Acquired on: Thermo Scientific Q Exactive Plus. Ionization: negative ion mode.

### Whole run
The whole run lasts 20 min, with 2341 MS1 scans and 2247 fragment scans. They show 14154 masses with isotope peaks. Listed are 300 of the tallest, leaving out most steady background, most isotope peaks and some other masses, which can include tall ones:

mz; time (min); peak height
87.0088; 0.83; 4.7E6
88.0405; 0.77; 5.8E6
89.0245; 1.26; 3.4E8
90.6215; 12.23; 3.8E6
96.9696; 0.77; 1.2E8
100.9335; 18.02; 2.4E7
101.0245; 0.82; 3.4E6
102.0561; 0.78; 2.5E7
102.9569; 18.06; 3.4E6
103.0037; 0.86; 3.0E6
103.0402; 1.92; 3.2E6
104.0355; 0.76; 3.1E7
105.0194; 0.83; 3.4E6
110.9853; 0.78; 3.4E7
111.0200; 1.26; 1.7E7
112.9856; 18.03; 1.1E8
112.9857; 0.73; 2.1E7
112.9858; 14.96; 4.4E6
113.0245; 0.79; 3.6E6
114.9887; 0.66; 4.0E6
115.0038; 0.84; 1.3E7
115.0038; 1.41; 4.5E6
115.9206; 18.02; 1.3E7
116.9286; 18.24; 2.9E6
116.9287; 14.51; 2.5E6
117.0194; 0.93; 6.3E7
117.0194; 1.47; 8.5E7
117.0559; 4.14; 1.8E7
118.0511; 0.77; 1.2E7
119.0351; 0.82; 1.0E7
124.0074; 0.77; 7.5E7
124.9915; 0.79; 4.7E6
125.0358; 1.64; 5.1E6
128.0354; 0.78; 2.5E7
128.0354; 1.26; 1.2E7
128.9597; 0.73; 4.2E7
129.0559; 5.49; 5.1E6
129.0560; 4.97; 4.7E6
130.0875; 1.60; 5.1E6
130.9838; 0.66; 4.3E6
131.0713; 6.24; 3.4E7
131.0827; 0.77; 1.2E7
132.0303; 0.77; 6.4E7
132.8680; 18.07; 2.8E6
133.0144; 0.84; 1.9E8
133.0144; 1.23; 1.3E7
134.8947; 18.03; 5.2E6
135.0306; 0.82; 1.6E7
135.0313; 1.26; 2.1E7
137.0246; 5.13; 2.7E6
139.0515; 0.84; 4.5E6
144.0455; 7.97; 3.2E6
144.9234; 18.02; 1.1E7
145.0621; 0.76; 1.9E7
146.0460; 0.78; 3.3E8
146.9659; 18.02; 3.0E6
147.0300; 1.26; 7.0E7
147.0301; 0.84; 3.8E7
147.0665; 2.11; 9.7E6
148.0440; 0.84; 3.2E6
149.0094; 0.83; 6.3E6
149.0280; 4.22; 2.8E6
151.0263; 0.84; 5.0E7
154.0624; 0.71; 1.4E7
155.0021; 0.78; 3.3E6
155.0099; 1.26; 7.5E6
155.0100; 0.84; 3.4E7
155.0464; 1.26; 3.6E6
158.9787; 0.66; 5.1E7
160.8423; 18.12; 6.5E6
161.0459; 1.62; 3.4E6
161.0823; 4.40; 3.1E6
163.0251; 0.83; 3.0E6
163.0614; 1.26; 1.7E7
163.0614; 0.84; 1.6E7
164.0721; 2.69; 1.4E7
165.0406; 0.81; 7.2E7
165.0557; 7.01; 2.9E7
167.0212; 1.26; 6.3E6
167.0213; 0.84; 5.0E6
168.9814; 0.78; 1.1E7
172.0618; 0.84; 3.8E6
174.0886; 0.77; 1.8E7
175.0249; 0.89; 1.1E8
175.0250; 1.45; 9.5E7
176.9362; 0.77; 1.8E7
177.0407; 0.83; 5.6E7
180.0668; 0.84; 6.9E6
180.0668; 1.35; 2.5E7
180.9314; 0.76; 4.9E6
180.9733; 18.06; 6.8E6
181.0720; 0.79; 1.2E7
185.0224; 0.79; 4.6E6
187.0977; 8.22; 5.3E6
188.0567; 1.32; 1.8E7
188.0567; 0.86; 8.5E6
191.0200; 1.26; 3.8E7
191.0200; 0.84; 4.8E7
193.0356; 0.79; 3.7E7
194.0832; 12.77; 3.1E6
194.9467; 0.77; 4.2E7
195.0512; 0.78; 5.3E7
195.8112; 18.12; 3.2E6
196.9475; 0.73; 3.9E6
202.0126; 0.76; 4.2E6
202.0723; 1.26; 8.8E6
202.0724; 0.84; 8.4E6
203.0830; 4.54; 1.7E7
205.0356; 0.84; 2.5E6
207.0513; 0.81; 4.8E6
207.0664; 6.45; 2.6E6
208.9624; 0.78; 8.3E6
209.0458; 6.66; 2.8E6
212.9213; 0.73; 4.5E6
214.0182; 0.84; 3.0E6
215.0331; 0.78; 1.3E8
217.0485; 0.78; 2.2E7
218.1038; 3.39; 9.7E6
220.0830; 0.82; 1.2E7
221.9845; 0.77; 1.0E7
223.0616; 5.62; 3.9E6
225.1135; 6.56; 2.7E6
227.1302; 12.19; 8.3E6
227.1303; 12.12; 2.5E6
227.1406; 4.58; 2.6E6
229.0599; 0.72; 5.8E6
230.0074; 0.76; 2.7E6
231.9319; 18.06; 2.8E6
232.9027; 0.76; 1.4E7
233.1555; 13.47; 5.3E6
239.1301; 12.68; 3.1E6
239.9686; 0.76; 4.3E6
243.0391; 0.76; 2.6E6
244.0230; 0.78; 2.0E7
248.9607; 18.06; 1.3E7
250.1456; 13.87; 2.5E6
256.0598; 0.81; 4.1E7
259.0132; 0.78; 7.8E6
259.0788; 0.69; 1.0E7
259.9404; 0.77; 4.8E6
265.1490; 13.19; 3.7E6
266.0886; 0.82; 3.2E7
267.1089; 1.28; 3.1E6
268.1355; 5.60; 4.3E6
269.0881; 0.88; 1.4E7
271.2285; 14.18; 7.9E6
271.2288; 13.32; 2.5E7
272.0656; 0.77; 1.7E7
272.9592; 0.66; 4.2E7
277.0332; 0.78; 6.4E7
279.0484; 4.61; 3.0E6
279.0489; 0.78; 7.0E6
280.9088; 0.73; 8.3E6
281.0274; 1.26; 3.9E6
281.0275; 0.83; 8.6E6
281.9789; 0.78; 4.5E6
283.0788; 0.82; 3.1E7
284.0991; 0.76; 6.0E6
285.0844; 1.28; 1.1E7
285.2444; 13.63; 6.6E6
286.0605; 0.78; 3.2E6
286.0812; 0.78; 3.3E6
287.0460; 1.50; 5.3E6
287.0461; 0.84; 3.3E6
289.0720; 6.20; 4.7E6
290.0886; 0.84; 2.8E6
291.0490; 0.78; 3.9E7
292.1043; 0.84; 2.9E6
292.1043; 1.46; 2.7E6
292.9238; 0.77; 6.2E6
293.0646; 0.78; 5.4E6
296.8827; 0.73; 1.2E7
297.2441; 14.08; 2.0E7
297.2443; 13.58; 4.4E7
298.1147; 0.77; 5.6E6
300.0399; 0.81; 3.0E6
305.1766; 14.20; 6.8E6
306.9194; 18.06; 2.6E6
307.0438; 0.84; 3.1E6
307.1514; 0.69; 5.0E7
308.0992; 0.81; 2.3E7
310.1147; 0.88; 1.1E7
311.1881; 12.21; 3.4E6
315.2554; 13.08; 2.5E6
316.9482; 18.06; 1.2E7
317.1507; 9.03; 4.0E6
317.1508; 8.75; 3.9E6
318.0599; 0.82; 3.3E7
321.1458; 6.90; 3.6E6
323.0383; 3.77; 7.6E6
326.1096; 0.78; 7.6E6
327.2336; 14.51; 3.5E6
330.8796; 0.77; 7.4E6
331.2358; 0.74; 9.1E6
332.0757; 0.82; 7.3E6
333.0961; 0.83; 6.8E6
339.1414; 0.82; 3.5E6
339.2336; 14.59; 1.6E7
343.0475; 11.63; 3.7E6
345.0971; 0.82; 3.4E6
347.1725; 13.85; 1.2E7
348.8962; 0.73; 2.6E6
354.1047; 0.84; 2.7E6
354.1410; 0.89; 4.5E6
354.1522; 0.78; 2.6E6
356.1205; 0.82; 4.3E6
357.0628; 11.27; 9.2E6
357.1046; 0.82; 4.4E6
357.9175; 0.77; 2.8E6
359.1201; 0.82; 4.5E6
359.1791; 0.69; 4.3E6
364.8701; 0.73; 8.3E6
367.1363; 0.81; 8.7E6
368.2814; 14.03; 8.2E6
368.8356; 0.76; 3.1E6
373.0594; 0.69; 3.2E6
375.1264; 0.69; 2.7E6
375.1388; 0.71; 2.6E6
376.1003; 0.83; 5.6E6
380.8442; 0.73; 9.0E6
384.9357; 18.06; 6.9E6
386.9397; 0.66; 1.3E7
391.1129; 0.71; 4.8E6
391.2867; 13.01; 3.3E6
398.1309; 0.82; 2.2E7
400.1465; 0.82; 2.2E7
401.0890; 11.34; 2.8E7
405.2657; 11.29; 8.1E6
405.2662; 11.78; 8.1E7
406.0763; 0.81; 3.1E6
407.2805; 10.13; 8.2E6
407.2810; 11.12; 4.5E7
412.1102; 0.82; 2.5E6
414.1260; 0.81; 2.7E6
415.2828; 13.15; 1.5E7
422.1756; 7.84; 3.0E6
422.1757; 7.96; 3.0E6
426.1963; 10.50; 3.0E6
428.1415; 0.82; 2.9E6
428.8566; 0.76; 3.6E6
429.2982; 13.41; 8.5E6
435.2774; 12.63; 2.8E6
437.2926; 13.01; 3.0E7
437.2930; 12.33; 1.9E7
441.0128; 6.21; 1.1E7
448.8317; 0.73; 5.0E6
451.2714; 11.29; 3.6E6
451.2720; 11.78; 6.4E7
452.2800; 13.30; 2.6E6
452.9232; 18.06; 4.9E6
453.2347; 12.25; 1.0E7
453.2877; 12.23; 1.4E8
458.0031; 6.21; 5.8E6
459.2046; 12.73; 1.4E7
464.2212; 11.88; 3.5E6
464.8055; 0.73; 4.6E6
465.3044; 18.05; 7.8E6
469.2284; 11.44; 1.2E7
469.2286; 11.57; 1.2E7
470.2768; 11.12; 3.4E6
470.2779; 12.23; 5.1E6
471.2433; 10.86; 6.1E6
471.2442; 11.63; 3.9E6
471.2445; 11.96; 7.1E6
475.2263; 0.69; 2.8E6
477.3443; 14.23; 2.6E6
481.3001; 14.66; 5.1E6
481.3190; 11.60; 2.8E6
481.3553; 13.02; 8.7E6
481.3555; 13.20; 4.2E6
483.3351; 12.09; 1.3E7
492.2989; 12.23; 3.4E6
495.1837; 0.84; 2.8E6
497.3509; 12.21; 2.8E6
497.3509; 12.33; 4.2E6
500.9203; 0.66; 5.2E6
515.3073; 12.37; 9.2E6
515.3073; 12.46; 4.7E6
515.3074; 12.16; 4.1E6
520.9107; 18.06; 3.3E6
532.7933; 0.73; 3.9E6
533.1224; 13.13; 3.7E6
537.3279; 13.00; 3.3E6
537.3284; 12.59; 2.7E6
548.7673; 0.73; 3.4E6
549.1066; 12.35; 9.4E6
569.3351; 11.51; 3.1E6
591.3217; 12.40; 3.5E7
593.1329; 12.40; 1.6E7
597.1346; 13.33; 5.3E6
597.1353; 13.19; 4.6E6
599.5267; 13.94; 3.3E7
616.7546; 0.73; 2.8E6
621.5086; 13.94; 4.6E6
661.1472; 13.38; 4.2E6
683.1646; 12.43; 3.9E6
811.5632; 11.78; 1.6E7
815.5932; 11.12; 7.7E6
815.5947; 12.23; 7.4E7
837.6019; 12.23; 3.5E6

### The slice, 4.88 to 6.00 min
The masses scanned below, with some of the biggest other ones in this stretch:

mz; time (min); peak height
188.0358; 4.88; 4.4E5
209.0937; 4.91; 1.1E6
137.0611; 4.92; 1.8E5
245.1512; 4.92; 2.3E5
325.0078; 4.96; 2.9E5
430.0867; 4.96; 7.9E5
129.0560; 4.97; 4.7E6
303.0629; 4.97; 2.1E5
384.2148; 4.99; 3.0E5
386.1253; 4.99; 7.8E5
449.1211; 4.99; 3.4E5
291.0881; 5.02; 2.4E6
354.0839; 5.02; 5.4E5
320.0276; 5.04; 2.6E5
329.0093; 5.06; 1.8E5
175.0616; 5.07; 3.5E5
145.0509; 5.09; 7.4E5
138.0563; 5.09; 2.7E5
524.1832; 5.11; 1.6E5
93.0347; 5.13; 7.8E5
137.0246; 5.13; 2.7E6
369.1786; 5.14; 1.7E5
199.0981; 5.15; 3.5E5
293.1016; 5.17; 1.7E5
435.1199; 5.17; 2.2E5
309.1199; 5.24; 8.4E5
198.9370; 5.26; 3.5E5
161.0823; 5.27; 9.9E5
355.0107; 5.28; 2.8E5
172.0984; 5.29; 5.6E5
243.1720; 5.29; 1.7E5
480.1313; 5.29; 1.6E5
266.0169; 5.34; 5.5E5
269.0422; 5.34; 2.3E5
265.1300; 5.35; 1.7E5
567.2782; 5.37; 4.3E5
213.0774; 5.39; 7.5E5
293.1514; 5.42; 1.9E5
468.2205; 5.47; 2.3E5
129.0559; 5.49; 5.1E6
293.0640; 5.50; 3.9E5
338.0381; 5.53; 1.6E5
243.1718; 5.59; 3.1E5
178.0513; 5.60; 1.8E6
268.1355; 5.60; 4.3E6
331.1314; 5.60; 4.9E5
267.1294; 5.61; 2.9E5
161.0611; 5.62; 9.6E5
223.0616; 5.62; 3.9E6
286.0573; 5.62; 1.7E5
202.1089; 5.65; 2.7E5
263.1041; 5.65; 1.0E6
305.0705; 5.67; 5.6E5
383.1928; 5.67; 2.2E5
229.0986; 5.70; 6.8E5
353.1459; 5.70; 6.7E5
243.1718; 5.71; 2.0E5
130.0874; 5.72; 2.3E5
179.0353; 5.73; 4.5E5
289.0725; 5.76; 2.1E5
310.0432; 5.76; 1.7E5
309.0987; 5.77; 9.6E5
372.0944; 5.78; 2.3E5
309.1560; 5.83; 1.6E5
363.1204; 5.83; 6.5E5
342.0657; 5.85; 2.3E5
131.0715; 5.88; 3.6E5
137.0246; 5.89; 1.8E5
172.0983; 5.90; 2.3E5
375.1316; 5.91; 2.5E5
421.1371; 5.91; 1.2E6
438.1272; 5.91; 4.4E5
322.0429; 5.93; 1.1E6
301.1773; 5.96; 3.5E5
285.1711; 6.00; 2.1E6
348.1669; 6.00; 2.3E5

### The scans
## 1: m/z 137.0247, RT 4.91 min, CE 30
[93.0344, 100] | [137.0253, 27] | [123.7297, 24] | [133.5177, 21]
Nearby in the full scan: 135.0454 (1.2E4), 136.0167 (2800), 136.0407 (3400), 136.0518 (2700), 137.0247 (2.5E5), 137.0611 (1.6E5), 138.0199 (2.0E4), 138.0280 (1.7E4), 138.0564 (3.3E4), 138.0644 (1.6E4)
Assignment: Likely formula C7H6O3 ([M-H]-, ion C7H5O3-). This scan alone may not settle the call. (p = 0.86).
Peak assignments: m/z 93.0344 C6H5O-; m/z 137.0253 C7H5O3- (precursor)
Candidates for C7H6O3 [M-H]-, with the chance of each: Salicylic acid, O=C(O)c1ccccc1O, p=32%; 4-Hydroxybenzoic acid, O=C(O)c1ccc(O)cc1, p=7%; 3-hydroxybenzoic acid, O=C(O)c1cccc(O)c1, p=4%; something else, p=57%

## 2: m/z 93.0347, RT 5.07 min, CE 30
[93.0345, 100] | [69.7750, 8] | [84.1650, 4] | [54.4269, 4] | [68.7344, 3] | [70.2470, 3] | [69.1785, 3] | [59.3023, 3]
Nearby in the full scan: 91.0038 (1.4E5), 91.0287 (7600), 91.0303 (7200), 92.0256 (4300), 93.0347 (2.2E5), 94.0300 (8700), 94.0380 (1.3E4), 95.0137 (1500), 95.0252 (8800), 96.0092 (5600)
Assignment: Ion formula probably C6H5O-. Possibly formed in the source.

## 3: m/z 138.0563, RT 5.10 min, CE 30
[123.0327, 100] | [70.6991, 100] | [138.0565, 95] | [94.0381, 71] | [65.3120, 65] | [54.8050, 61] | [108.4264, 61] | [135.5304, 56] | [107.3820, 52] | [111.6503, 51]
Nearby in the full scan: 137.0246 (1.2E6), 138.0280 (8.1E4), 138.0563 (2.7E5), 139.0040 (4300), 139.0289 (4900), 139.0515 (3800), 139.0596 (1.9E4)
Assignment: Likely formula C7H9NO2 ([M-H]-, ion C7H8NO2-). Much of the strong signal is not assigned to this ion.

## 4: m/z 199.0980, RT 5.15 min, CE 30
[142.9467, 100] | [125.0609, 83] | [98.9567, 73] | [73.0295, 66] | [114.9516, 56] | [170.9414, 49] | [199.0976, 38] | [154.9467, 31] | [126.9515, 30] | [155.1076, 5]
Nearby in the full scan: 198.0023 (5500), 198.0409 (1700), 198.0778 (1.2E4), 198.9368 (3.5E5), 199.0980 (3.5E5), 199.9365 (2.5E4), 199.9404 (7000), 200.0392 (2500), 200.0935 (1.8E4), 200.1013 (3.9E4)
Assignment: Ion formula probably C10H15O4-. Much of the strong signal is not assigned to this ion. The spectrum may be mixed.

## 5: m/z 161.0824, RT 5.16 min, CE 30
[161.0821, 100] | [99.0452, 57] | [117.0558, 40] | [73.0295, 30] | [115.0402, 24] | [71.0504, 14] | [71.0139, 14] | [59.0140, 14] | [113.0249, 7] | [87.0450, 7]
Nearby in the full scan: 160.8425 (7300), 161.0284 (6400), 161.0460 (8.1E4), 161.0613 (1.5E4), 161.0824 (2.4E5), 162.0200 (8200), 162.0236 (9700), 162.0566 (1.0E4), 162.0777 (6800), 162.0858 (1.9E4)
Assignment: Composition C7H13O4-; not identified further. (p = 1.00).
Peak assignments: m/z 59.0140 C2H3O2-; m/z 71.0139 C3H3O2-; m/z 71.0504 C4H7O-; m/z 73.0295 C3H5O2-; m/z 87.0450 C4H7O2-; m/z 99.0452 C5H7O2-; m/z 113.0249 C5H5O3-; m/z 115.0402 C5H7O3-; m/z 117.0558 C5H9O3-; m/z 161.0821 C7H13O4- (precursor)

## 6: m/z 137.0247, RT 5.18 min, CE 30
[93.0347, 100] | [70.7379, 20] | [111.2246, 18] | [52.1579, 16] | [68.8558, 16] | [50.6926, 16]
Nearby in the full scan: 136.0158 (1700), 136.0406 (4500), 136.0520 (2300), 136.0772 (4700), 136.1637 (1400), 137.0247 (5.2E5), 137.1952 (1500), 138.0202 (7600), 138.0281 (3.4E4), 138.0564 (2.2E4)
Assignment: Likely formula C7H6O3 ([M-H]-, ion C7H5O3-). This scan alone may not settle the call. (p = 0.90).
Peak assignments: m/z 93.0347 C6H5O-
Candidates for C7H6O3 [M-H]-, with the chance of each: Salicylic acid, O=C(O)c1ccccc1O, p=32%; 4-Hydroxybenzoic acid, O=C(O)c1ccc(O)cc1, p=5%; 3-hydroxybenzoic acid, O=C(O)c1cccc(O)c1, p=4%; something else, p=59%

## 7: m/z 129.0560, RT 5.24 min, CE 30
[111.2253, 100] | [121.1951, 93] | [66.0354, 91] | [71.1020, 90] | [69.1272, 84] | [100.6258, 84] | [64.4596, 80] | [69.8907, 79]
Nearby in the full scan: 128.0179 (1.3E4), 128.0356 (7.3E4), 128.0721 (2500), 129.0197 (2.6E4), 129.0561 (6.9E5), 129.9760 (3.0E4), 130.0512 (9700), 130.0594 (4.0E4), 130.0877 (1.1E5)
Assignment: Composition C6H9O3-; not identified further. Much of the strong signal is not assigned to this ion.

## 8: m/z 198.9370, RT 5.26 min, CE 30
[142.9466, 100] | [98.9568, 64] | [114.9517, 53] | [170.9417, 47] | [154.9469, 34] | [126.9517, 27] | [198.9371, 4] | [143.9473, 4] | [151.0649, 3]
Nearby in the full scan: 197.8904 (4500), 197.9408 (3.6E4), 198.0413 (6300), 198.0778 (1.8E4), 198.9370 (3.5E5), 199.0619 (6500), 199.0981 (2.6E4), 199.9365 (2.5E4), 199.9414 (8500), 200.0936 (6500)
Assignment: Reads as inorganic or metal-containing ion. (p = 0.80)

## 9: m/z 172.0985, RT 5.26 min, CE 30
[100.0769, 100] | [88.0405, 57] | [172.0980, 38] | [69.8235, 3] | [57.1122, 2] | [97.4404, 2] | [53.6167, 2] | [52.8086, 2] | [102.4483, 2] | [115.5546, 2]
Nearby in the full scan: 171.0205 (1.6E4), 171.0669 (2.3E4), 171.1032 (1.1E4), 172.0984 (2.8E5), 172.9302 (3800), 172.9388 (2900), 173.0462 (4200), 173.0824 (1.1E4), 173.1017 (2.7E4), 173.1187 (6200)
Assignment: Likely formula C8H15NO3 ([M-H]-, ion C8H14NO3-). (p = 0.95).
Peak assignments: m/z 88.0405 C3H6NO2-; m/z 100.0769 C5H10NO-; m/z 172.0980 C8H14NO3- (precursor)
Candidates for C8H15NO3 [M-H]-, with the chance of each: isovalerylalanine, CC(C)CC(=O)NC(C)C(=O)O, p=12%; something else, p=88%

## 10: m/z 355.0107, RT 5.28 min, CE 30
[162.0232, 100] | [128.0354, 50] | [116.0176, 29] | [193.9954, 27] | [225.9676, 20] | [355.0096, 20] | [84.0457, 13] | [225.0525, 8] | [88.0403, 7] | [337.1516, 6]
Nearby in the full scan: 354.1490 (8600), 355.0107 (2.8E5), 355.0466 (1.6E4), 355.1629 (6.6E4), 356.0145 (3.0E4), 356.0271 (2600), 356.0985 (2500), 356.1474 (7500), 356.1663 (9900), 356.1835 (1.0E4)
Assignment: Ion formula probably C10H15N2O6S3-. (p = 0.80).
Peak assignments: m/z 84.0457 C4H6NO-; m/z 88.0403 C3H6NO2-; m/z 116.0176 C4H6NOS-; m/z 128.0354 C5H6NO3-; m/z 162.0232 C5H8NO3S-; m/z 193.9954 C5H8NO3S2-; m/z 225.9676 C5H8NO3S3-; m/z 355.0096 C10H15N2O6S3- (precursor)

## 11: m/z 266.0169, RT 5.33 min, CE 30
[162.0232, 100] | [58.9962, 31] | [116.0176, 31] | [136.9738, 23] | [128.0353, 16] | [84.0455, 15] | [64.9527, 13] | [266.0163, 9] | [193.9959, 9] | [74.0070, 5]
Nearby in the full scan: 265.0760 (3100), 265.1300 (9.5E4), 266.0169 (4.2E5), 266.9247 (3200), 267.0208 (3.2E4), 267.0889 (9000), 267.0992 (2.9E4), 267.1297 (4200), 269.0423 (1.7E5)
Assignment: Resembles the [M-H]- spectrum of N,N'-Diacetyl-L-cystine (CC(=O)NC(CSSCC(NC(C)=O)C(=O)O)C(=O)O, m/z 323.0377); the precursor differs by -C2H3NO. Formula C8H13NO5S2, [M-H]-. Treat the relationship as a lead only.
Peak assignments: m/z 58.9962 C2H3S-; m/z 64.9527 HS2-; m/z 74.0070 C2H4NS-; m/z 84.0455 C4H6NO-; m/z 116.0176 C4H6NOS-; m/z 128.0353 C5H6NO3-; m/z 136.9738 C3H5O2S2-; m/z 162.0232 C5H8NO3S-; m/z 193.9959 C5H8NO3S2-; m/z 266.0163 C8H12NO5S2- (precursor)

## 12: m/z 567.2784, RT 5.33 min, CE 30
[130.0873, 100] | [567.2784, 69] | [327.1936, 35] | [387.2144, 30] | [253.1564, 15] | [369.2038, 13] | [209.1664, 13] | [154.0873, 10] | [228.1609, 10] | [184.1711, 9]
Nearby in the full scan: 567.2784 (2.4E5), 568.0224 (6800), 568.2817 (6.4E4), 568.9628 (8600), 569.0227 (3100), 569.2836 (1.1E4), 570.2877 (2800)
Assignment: Precursor loses C6H12O6 to 387.2144. No formula scored well. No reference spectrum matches.

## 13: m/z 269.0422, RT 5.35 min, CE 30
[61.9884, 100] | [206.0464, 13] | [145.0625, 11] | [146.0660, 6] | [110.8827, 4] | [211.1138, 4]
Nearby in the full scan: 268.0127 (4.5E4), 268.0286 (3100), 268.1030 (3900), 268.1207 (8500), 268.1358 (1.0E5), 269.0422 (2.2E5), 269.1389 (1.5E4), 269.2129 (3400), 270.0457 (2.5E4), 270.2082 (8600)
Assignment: Composition C10H9N2O7-; not identified further. (p = 0.98)

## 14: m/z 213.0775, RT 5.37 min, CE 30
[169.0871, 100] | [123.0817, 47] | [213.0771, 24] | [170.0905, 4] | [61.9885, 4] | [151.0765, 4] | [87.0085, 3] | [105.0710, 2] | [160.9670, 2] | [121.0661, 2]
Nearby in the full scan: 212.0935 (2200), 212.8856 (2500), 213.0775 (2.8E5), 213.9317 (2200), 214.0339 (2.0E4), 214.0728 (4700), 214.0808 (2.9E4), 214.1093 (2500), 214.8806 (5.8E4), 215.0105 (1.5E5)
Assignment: Likely formula C10H14O5 ([M-H]-, ion C10H13O5-). (p = 0.97).
Peak assignments: m/z 123.0817 C8H11O-; m/z 169.0871 C9H13O3-; m/z 213.0771 C10H13O5- (precursor)

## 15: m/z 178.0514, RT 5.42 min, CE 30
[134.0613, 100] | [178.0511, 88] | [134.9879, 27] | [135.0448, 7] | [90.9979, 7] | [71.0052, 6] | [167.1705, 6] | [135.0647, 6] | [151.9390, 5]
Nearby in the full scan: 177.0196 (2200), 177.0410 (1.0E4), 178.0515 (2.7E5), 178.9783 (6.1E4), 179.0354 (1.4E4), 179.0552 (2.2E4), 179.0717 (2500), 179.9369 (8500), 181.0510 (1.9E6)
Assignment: Likely formula C9H9NO3 ([M-H]-, ion C9H8NO3-). (p = 0.96).
Peak assignments: m/z 134.0613 C8H8NO-; m/z 135.0448 C8H7O2-; m/z 178.0511 C9H8NO3- (precursor)
Candidates for C9H9NO3 [M-H]-, with the chance of each: 4-Acetamidobenzoic acid, CC(=O)Nc1ccc(C(=O)O)cc1, p=16%; Hippuric acid, O=C(O)CNC(=O)c1ccccc1, p=8%; something else, p=76%

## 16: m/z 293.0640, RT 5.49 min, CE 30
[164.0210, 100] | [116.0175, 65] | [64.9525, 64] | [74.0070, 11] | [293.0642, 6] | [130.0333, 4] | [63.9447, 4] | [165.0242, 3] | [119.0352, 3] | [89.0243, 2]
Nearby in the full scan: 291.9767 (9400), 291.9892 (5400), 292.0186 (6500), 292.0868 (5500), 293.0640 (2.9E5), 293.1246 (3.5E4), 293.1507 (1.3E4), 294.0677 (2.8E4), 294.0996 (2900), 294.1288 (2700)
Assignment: Ion formula probably C10H17N2O4S2-. (p = 0.74).
Peak assignments: m/z 64.9525 HS2-; m/z 74.0070 C2H4NS-; m/z 116.0175 C4H6NOS-; m/z 130.0333 C5H8NOS-; m/z 164.0210 C5H10NOS2-; m/z 293.0642 C10H17N2O4S2- (precursor)
Candidates for C10H18N2O4S2 [M-H]-, with the chance of each: 2-acetamido-3-(2-acetamidopropyldisulfanyl)propanoic acid, CC(=O)NC(C)CSSCC(NC(C)=O)C(=O)O, p=42%; something else, p=58%

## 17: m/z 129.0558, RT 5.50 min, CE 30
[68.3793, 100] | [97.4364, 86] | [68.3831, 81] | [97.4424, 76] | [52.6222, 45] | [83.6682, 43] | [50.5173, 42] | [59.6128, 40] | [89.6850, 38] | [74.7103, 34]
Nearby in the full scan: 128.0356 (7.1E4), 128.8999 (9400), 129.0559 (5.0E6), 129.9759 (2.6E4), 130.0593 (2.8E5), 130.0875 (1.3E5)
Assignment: Composition C6H9O3-; not identified further. This scan alone may not settle the call. Much of the strong signal is not assigned to this ion.

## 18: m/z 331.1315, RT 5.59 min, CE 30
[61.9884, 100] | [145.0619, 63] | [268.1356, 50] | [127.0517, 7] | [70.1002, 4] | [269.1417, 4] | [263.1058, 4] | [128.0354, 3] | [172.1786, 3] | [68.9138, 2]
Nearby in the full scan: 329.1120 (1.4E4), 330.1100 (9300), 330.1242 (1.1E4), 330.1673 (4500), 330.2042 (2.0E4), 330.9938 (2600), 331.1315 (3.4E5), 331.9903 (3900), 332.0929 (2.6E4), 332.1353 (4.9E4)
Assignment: No formula scored well. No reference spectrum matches.

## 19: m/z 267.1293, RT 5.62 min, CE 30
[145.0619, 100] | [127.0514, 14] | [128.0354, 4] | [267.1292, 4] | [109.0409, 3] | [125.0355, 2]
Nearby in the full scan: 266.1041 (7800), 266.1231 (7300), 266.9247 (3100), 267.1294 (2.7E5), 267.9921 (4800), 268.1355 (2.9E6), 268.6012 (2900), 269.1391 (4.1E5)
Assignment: No formula scored well. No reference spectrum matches.

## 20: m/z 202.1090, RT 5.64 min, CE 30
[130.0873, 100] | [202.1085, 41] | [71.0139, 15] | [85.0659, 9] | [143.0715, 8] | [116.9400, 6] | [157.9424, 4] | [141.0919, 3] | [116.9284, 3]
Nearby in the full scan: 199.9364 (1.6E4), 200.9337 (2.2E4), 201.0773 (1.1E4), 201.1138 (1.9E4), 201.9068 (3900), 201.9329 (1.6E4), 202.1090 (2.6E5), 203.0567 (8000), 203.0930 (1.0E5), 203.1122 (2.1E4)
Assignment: Likely formula C9H17NO4 ([M-H]-, ion C9H16NO4-). (p = 0.98).
Peak assignments: m/z 71.0139 C3H3O2-; m/z 85.0659 C5H9O-; m/z 130.0873 C6H12NO2-; m/z 143.0715 C7H11O3-; m/z 202.1085 C9H16NO4- (precursor)

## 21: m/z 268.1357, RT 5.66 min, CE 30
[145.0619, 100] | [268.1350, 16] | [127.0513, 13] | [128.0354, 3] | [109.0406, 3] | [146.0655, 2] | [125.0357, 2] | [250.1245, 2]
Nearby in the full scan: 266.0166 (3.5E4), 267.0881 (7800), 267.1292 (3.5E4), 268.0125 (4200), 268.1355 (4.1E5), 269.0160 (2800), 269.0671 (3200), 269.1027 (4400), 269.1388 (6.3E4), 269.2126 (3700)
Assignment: No formula scored well. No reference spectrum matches.

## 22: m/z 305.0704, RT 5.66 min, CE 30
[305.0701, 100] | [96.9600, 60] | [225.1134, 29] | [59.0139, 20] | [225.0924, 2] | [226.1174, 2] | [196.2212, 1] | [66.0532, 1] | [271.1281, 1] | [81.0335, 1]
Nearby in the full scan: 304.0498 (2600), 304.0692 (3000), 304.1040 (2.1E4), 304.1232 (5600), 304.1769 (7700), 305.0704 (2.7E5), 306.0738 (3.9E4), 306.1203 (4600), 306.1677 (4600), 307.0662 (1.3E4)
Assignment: Likely formula C12H18O7S ([M-H]-, ion C12H17O7S-). (p = 1.00).
Peak assignments: m/z 59.0139 C2H3O2-; m/z 96.9600 HO4S-; m/z 225.1134 C12H17O4-; m/z 305.0701 C12H17O7S- (precursor)

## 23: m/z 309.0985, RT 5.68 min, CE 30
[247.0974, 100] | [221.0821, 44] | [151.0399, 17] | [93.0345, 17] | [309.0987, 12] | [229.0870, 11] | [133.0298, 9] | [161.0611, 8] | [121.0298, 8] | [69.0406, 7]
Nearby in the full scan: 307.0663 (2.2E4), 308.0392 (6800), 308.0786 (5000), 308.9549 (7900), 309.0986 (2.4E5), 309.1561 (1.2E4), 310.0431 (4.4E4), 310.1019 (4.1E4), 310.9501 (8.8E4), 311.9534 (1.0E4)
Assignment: Ion formula probably C15H17O7-. (p = 0.79).
Peak assignments: m/z 93.0345 C6H5O-; m/z 121.0298 C7H5O2-; m/z 133.0298 C8H5O2-; m/z 151.0399 C8H7O3-; m/z 161.0611 C10H9O2-; m/z 221.0821 C12H13O4-; m/z 229.0870 C14H13O3-; m/z 247.0974 C14H15O4-; m/z 309.0987 C15H17O7- (precursor)

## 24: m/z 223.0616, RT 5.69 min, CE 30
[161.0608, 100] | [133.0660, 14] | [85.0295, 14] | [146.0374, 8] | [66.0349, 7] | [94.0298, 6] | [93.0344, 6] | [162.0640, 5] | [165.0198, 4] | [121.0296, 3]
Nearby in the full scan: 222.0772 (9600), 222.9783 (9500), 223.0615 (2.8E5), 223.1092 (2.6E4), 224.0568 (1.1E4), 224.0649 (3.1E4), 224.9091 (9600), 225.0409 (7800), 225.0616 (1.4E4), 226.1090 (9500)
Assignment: Likely formula C11H12O5 ([M-H]-, ion C11H11O5-). (p = 0.98).
Peak assignments: m/z 85.0295 C4H5O2-; m/z 93.0344 C6H5O-; m/z 133.0660 C9H9O-; m/z 161.0608 C10H9O2-

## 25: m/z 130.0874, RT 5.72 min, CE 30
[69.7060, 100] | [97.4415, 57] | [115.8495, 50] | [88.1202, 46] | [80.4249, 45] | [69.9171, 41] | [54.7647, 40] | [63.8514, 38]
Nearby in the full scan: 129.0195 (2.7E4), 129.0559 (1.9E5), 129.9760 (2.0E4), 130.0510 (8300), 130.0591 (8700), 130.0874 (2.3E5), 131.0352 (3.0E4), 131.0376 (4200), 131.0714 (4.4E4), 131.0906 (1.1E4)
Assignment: Composition C6H12NO2-; not identified further. Possibly formed in the source. Much of the strong signal is not assigned to this ion.

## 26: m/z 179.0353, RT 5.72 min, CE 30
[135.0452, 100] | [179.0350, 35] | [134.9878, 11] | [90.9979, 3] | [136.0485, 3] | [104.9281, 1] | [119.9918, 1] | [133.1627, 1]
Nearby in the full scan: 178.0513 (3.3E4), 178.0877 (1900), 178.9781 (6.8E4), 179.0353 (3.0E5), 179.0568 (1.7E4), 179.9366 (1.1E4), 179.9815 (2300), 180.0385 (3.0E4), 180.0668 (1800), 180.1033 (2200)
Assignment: Likely formula C9H8O4 ([M-H]-, ion C9H7O4-). (p = 0.99).
Peak assignments: m/z 135.0452 C8H7O2-; m/z 179.0350 C9H7O4- (precursor)

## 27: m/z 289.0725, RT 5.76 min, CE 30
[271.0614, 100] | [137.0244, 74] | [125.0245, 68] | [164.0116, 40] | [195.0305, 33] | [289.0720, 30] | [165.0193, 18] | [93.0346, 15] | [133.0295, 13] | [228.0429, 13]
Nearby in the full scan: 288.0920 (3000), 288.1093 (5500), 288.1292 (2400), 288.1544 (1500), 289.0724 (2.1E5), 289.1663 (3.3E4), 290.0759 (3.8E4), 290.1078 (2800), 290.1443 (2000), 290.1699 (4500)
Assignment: Likely formula C15H14O6 ([M-H]-, ion C15H13O6-). (p = 0.99).
Peak assignments: m/z 93.0346 C6H5O-; m/z 125.0245 C6H5O3-; m/z 133.0295 C8H5O2-; m/z 137.0244 C7H5O3-; m/z 165.0193 C8H5O4-; m/z 195.0305 C9H7O5-; m/z 228.0429 C13H8O4-•; m/z 271.0614 C15H11O5-; m/z 289.0720 C15H13O6- (precursor)
Candidates for C15H14O6 [M-H]-, with the chance of each: 2-(4-hydroxyphenyl)-2,4-dihydrochromene-3,3,5,7-tetrol, Oc1ccc(C2Oc3cc(O)cc(O)c3CC2(O)O)cc1, p=6%; Oc1ccc(C2(O)Oc3cc(O)cc(O)c3CC2O)cc1 (in silico), p=5%; Leucopelargonidin, Oc1ccc(C2Oc3cc(O)cc(O)c3C(O)C2O)cc1, p=5%; 3-(4-hydroxyphenyl)-2,4-dihydrochromene-2,3,5,7-tetrol, Oc1ccc(C2(O)Cc3c(O)cc(O)cc3OC2O)cc1, p=3%; something else, p=81%

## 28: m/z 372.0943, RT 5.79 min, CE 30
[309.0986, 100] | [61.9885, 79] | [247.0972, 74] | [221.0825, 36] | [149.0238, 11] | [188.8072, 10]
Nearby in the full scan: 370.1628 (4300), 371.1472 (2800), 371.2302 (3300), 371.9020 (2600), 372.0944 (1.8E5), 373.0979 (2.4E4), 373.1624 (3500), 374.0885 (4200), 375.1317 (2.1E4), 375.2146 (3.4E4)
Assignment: Precursor ion composition C15H18NO10-; no structure assigned.
Peak assignments: m/z 149.0238 C8H5O3-; m/z 221.0825 C12H13O4-; m/z 247.0972 C14H15O4-

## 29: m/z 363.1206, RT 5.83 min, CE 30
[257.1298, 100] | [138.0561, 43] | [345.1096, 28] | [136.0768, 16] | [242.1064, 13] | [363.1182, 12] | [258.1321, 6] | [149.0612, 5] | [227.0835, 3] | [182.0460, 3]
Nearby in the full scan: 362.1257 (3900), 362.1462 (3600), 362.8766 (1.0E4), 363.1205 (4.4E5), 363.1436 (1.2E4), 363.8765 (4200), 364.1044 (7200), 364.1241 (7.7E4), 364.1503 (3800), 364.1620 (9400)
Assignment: Ion formula probably C17H19N2O7-. (p = 0.57).
Peak assignments: m/z 136.0768 C8H10NO-; m/z 138.0561 C7H8NO2-; m/z 149.0612 C9H9O2-; m/z 242.1064 C14H14N2O2-•; m/z 257.1298 C15H17N2O2-; m/z 345.1096 C17H17N2O6-; m/z 363.1182 C17H19N2O7- (precursor)

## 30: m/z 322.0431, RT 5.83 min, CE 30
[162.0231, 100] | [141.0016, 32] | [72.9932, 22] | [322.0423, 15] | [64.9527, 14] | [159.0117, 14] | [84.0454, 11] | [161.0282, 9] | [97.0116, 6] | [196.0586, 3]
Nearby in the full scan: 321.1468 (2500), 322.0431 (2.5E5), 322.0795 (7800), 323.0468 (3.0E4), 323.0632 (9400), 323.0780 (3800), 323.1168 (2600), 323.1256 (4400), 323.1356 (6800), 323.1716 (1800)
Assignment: Ion formula probably C11H16NO6S2-. (p = 0.51).
Peak assignments: m/z 64.9527 HS2-; m/z 72.9932 C2HO3-; m/z 84.0454 C4H6NO-; m/z 97.0116 C5H5S-; m/z 141.0016 C6H5O2S-; m/z 159.0117 C6H7O3S-; m/z 161.0282 C6H9O3S-; m/z 162.0231 C5H8NO3S-; m/z 322.0423 C11H16NO6S2- (precursor)
Candidates for C11H17NO6S2 [M-H]-, with the chance of each: O=COCC(=O)NCCSSCCCC(=O)CC(=O)O, p=29%; something else, p=71%

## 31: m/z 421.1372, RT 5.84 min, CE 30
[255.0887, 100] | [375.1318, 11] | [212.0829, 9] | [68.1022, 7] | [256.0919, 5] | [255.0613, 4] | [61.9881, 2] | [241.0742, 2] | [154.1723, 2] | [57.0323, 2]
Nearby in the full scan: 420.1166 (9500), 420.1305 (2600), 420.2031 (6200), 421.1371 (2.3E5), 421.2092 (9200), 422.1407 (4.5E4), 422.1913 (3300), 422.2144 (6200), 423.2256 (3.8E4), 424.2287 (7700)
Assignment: Composition C18H21N4O8-; not identified further. (p = 1.00). Class: Pteridines and derivatives.
Peak assignments: m/z 212.0829 C12H10N3O-; m/z 255.0887 C13H11N4O2-; m/z 375.1318 C17H19N4O6-

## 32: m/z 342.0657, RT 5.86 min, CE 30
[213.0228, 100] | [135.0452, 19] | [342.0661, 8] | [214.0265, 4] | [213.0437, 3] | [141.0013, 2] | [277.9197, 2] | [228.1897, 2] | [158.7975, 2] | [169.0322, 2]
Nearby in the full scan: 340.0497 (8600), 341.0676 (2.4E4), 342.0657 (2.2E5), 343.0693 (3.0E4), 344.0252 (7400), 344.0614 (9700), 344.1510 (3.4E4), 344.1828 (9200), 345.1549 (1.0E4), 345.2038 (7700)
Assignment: Likely formula C14H17NO7S ([M-H]-, ion C14H16NO7S-). (p = 0.97).
Peak assignments: m/z 135.0452 C8H7O2-; m/z 213.0228 C9H9O4S-; m/z 342.0661 C14H16NO7S- (precursor)

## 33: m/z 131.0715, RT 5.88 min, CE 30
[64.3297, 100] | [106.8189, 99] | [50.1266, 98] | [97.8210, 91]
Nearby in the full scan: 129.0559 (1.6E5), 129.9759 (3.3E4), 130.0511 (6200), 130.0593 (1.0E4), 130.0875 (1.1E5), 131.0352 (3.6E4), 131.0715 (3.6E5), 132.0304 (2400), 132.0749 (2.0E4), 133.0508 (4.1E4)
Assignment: Composition C6H11O3-; not identified further. This scan alone may not settle the call. Much of the strong signal is not assigned to this ion.

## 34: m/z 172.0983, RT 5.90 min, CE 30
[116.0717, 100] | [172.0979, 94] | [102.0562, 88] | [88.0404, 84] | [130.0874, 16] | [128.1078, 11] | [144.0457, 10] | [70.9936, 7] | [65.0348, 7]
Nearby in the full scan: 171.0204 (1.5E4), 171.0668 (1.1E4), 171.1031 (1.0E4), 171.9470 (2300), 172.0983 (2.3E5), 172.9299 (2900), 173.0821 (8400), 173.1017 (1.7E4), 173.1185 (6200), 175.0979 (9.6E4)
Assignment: Likely formula C8H15NO3 ([M-H]-, ion C8H14NO3-). (p = 0.97).
Peak assignments: m/z 88.0404 C3H6NO2-; m/z 102.0562 C4H8NO2-; m/z 116.0717 C5H10NO2-; m/z 128.1078 C7H14NO-; m/z 130.0874 C6H12NO2-; m/z 172.0979 C8H14NO3- (precursor)
Candidates for C8H15NO3 [M-H]-, with the chance of each: 3-methyl-2-(propanoylamino)butanoic acid, CCC(=O)NC(C(=O)O)C(C)C, p=32%; something else, p=68%

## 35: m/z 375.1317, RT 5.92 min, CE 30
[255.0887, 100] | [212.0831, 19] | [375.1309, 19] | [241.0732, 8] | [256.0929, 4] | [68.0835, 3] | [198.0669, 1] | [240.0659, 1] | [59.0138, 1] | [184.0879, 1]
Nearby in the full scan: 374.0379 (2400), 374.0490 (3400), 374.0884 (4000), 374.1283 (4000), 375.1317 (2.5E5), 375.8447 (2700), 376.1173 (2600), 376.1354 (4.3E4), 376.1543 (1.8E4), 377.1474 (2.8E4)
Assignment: Comes out with scan 31, and together they fit one molecule, C17H20N4O6, as [M+HCOO]- there and [M-H]- here. Riboflavin, C17H20N4O6, [M-H]-, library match (level 2). SMILES Cc1cc2nc3c(O)nc(=O)nc-3n(CC(O)C(O)C(O)CO)c2cc1C.
Peak assignments: m/z 59.0138 C2H3O2-; m/z 184.0879 C11H10N3-; m/z 212.0831 C12H10N3O-; m/z 240.0659 C14H10NO3-; m/z 241.0732 C12H9N4O2-; m/z 255.0887 C13H11N4O2-; m/z 375.1309 C17H19N4O6- (precursor)

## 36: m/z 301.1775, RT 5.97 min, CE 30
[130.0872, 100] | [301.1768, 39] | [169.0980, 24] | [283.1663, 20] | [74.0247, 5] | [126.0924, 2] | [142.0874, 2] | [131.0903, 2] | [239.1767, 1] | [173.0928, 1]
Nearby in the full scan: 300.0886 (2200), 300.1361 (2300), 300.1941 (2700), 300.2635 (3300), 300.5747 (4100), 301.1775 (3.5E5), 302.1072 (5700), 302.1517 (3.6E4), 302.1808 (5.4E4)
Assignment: Likely formula C14H26N2O5 ([M-H]-, ion C14H25N2O5-). (p = 1.00).
Peak assignments: m/z 74.0247 C2H4NO2-; m/z 130.0872 C6H12NO2-; m/z 169.0980 C8H13N2O2-; m/z 283.1663 C14H23N2O4-; m/z 301.1768 C14H25N2O5- (precursor)

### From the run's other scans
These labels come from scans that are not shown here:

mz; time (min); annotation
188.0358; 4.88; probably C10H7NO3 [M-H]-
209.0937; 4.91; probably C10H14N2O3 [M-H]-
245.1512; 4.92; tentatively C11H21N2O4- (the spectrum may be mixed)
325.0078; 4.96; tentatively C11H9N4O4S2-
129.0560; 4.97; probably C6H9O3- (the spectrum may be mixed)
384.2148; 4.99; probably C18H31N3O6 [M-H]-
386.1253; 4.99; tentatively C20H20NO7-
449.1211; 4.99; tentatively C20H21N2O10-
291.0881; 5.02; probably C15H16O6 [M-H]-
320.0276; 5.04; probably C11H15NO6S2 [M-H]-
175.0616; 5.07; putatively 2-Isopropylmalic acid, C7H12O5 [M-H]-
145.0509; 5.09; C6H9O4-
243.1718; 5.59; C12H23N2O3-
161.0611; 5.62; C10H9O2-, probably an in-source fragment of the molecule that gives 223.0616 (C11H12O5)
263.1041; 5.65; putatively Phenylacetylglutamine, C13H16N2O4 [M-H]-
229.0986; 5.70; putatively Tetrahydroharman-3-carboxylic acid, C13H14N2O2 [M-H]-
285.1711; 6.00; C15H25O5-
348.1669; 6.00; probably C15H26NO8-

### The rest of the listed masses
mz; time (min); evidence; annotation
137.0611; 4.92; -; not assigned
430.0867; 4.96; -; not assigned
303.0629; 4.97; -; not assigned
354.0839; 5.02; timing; probably [M+NO3]- of the molecule that gives 291.0881 (C15H16O6)
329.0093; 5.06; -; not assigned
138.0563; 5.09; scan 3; probably C7H9NO2 [M-H]- (the spectrum may be mixed)
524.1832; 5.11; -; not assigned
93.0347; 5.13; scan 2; tentatively C6H5O-
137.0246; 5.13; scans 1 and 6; probably C7H6O3 [M-H]-
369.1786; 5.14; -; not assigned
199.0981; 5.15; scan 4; tentatively C10H15O4- (the spectrum may be mixed)
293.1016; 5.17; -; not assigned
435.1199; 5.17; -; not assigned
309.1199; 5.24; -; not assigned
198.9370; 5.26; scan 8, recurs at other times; probably an inorganic or metal-containing ion (perhaps background, or a peak's tail)
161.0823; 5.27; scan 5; C7H13O4-
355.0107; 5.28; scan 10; tentatively C10H15N2O6S3-
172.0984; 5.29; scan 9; probably C8H15NO3 [M-H]-
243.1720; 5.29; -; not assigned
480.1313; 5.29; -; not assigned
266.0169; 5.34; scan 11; probably C8H13NO5S2 [M-H]-
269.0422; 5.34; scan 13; C10H9N2O7-
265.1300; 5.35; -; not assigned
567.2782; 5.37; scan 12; not assigned
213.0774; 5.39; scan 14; probably C10H14O5 [M-H]-
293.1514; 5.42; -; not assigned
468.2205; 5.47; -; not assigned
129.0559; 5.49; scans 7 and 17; probably C6H9O3- (the spectrum may be mixed)
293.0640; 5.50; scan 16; tentatively C10H17N2O4S2-
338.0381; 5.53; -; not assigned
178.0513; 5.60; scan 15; probably C9H9NO3 [M-H]-
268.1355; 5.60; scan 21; not assigned
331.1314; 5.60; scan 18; not assigned
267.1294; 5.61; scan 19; not assigned
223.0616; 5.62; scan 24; probably C11H12O5 [M-H]-
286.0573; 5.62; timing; probably [M+NO3]- of the molecule that gives 223.0616 (C11H12O5)
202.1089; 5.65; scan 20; probably C9H17NO4 [M-H]-
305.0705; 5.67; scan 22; probably C12H18O7S [M-H]-
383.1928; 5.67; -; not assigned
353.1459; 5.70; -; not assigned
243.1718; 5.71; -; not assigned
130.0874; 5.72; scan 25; probably C6H12NO2- (the spectrum may be mixed)
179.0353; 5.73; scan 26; probably C9H8O4 [M-H]-
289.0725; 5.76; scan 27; probably C15H14O6 [M-H]-
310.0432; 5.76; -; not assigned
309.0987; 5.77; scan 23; tentatively C15H17O7-
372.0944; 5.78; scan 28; C15H18NO10-
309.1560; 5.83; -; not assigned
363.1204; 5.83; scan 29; tentatively C17H19N2O7-
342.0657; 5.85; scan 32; probably C14H17NO7S [M-H]-
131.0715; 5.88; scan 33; probably C6H11O3- (the spectrum may be mixed)
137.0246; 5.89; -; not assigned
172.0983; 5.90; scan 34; probably C8H15NO3 [M-H]-
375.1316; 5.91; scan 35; putatively Riboflavin, C17H20N4O6 [M-H]-
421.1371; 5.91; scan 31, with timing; probably [M+HCOO]- of the molecule that gives 375.1316 (putatively Riboflavin)
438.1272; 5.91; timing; probably [M+NO3]- of the molecule that gives 375.1316 (putatively Riboflavin)
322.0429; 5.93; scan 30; tentatively C11H16NO6S2-
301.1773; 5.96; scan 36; probably C14H26N2O5 [M-H]-

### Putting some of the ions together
- At 5.02 min, 2 masses probably come from one molecule, C15H16O6: 291.0881 [M-H]- and 354.0839 [M+NO3]-.
- At 5.62 min, 3 masses probably come from one molecule, C11H12O5: 223.0616 [M-H]-, 286.0573 [M+NO3]- and 161.0611 fragment.
- At 5.91 min, 3 masses probably come from one molecule, putatively Riboflavin (C17H20N4O6): 375.1316 [M-H]-, 421.1371 [M+HCOO]- and 438.1272 [M+NO3]-.